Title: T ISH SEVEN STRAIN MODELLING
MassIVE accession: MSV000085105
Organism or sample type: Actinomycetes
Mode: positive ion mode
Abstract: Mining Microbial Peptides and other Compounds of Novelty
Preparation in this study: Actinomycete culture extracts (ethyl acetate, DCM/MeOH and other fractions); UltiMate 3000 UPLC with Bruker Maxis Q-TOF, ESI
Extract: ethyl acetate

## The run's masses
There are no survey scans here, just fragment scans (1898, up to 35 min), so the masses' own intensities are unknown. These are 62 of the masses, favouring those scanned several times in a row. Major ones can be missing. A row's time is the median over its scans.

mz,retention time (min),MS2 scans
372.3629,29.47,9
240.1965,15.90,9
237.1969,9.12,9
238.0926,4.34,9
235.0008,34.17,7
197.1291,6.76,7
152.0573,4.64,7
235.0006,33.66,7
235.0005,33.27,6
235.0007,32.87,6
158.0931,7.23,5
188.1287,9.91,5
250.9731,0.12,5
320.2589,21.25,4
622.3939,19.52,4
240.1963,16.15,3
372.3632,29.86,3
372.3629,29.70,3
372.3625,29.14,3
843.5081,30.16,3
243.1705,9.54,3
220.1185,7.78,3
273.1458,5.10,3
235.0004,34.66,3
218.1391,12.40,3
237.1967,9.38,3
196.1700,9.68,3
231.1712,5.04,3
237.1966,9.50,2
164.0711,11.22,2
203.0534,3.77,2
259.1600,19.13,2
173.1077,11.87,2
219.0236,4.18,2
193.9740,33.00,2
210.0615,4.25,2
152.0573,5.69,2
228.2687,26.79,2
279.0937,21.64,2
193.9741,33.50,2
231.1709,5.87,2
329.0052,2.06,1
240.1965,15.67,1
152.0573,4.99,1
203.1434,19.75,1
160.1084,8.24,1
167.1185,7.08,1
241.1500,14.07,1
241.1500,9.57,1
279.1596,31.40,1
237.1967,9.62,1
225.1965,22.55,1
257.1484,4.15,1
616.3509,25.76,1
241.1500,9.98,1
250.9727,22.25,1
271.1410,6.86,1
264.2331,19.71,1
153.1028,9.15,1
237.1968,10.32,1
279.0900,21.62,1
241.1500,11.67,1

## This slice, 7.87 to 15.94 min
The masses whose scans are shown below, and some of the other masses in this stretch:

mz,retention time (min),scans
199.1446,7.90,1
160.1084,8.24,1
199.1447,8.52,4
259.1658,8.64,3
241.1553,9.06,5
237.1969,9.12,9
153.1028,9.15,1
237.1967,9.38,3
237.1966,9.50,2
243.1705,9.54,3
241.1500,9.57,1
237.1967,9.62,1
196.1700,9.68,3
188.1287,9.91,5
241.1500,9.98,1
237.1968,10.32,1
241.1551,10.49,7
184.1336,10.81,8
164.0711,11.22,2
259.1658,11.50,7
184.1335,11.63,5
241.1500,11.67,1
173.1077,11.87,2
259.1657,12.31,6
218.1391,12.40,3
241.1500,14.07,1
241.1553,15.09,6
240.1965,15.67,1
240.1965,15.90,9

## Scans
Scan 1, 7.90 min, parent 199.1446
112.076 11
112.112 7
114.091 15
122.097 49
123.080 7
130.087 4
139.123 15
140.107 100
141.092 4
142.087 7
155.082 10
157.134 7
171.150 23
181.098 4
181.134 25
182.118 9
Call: Assigned ions: 171.150 C9H19N2O+, 139.123 C8H15N2+, 114.091 C6H12NO+, 112.076 C6H10NO+. Composition C10H19N2O2+; not identified further. Estimated probability 0.97.

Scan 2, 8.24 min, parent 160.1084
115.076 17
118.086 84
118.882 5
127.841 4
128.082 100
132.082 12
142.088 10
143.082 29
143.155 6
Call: Fragment formulas: 128.082 C5H10N3O+, 118.086 C5H12NO2+. Ion C6H14N3O2+, likely [M+H]+ of C6H13N3O2; structure open. Estimated probability 0.99. Class: Carboxylic acids and derivatives.

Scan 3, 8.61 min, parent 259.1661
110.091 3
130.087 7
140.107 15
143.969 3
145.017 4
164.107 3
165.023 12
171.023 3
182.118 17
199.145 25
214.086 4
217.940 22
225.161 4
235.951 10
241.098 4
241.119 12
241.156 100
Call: Precursor loses H2O to 241.156, C2H4O2 to 199.145. Ion C12H23N2O4+, likely [M+H]+ of C12H22N2O4; structure open. Estimated probability 0.81.

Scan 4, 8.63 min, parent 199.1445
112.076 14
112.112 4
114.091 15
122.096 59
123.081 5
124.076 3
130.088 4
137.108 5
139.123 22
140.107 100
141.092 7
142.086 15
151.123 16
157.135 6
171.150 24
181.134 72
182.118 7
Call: Assigned ions: 171.150 C9H19N2O+, 139.123 C8H15N2+. Composition C10H19N2O2+; not identified further. Estimated probability 0.97.

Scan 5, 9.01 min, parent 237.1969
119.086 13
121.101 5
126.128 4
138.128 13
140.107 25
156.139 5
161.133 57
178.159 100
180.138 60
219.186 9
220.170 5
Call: Tentative composition C14H25N2O+. Estimated probability 0.52.

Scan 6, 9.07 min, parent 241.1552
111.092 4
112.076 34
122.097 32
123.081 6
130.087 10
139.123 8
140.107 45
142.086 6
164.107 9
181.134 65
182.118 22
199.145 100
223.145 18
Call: Composition C12H21N2O3+; not identified further. Estimated probability 0.99.

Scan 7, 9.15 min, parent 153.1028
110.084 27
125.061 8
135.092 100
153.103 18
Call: Precursor loses H2O to 135.092. Tentative composition C8H13N2O+. Estimated probability 0.65.
Candidates for C8H12N2O [M+H]+, with the chance of each: (2,5-dimethyl-6-methylidene-1H-pyrazin-3-yl)methanol, C=C1NC(C)=C(CO)N=C1C, p=16%; CC1CCn2nc(CO)cc21, p=4%; not listed, p=80%

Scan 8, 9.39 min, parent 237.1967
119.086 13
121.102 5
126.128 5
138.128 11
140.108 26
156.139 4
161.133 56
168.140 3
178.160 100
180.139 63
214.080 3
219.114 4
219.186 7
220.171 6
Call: Tentative composition C14H25N2O+. Estimated probability 0.52.

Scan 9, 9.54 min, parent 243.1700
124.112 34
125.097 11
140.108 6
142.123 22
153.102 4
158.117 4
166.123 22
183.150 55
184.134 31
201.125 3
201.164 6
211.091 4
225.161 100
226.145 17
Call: Fragments: 225.161 C12H21N2O2+, 184.134 C10H18NO2+, 183.150 C10H19N2O+, 124.112 C8H14N+. Ion C12H23N2O3+, likely [M+H]+ of C12H22N2O3; structure open. Estimated probability 0.94. Class: Carboxylic acids and derivatives.

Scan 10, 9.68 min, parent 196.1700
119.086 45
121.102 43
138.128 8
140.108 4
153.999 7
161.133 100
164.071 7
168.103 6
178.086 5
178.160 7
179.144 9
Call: Composition C12H22NO+; not identified further. Estimated probability 0.99.

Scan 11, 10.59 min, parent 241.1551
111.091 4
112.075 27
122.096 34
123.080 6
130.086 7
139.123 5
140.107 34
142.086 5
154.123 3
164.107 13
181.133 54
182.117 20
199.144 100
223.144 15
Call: Composition C12H21N2O3+; not identified further. Estimated probability 0.99.

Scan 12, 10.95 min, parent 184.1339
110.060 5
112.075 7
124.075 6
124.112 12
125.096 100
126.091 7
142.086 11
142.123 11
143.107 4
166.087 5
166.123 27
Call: Peaks explained: 166.123 C10H16NO+, 125.096 C8H13O+. Composition C10H18NO2+; not identified further. Estimated probability 0.99.

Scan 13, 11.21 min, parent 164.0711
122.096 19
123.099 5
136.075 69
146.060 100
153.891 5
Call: Precursor loses H2O to 146.060, CO to 136.075. Assigned ions: 146.060 C9H8NO+, 136.075 C8H10NO+. Ion C9H10NO2+, likely [M+H]+ of C9H9NO2; structure open. Estimated probability 0.81.
Candidates for C9H9NO2 [M+H]+, with the chance of each: 3-hydroxy-3-methyloxindole, CC1(O)C(=O)Nc2ccccc21, p=6%; 6H-quinolizine-1,8-diol, OC1=CCN2C=CC=C(O)C2=C1, p=5%; not listed, p=89%

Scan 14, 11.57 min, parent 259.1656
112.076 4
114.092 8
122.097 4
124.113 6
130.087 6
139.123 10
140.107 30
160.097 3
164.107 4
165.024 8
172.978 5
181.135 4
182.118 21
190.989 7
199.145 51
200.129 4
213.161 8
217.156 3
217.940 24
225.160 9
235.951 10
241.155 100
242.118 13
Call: Assigned product ions: 241.155 C12H21N2O3+, 199.145 C10H19N2O2+, 139.123 C8H15N2+. Ion C12H23N2O4+, likely [M+H]+ of C12H22N2O4; structure open. Estimated probability 0.81.

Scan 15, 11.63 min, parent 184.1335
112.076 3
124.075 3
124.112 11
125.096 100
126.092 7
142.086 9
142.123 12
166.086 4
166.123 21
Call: Fragment formulas: 166.123 C10H16NO+, 142.123 C8H16NO+, 125.096 C8H13O+. Composition C10H18NO2+; not identified further. Estimated probability 0.99.

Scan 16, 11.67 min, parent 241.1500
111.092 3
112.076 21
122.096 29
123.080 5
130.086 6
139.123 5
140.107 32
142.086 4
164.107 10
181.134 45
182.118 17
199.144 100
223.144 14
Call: Small ions: 139.123 C8H15N2+. No formula scored well. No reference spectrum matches.

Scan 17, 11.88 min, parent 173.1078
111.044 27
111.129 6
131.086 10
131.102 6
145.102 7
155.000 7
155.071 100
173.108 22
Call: Small ions: 145.102 C11H13+, 131.086 C10H11+. No formula scored well. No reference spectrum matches.

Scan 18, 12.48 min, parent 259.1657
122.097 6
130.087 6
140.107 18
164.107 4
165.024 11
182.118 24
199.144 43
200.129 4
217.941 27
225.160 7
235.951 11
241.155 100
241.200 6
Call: Ion C12H23N2O4+, likely [M+H]+ of C12H22N2O4; structure open. Estimated probability 0.83.

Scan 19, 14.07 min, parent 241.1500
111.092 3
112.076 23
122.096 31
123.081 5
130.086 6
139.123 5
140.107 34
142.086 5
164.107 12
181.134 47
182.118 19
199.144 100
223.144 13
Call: Small ions: 139.123 C8H15N2+. No formula scored well. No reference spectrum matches.

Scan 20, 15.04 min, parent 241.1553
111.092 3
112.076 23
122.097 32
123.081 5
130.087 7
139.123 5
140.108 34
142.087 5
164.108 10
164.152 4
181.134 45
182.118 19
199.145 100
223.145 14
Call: Precursor loses H2O to 223.145, C2H2O to 199.145. Ion C12H21N2O3+, likely [M+H]+ of C12H20N2O3; structure open. Estimated probability 0.84.

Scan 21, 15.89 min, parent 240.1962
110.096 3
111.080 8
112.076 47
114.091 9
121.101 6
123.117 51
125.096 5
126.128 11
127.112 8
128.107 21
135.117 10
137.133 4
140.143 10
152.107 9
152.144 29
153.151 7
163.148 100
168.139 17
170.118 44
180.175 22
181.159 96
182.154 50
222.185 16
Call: Assigned ions: 181.159 C12H21O+, 163.148 C12H19+. Composition C14H26NO2+; not identified further. Estimated probability 0.95.

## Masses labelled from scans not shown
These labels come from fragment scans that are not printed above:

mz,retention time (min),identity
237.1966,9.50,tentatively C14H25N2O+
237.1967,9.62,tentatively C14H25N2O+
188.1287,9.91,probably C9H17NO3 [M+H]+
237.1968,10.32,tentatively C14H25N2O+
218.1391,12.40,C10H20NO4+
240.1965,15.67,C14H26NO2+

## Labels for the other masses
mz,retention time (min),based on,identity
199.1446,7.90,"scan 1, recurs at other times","C10H19N2O2+ (perhaps background, or a peak's tail)"
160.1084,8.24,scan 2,probably C6H13N3O2 [M+H]+
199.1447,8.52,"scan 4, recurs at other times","C10H19N2O2+ (perhaps background, or a peak's tail)"
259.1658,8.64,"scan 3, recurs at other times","probably C12H22N2O4 [M+H]+ (perhaps background, or a peak's tail)"
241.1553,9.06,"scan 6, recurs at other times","C12H21N2O3+ (perhaps background, or a peak's tail)"
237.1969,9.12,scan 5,tentatively C14H25N2O+
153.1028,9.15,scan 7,tentatively C8H13N2O+
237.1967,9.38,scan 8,tentatively C14H25N2O+
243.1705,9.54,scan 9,probably C12H22N2O3 [M+H]+
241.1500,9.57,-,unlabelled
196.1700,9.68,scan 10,C12H22NO+
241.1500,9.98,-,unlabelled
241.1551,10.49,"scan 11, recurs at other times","C12H21N2O3+ (perhaps background, or a peak's tail)"
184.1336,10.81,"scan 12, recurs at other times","C10H18NO2+ (perhaps background, or a peak's tail)"
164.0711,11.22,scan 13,probably C9H9NO2 [M+H]+
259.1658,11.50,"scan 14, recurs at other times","probably C12H22N2O4 [M+H]+ (perhaps background, or a peak's tail)"
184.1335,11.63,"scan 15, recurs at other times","C10H18NO2+ (perhaps background, or a peak's tail)"
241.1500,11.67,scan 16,unlabelled
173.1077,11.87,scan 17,unlabelled
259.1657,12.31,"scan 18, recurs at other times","probably C12H22N2O4 [M+H]+ (perhaps background, or a peak's tail)"
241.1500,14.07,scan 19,unlabelled
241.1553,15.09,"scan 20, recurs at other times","probably C12H20N2O3 [M+H]+ (perhaps background, or a peak's tail)"
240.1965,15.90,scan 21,C14H26NO2+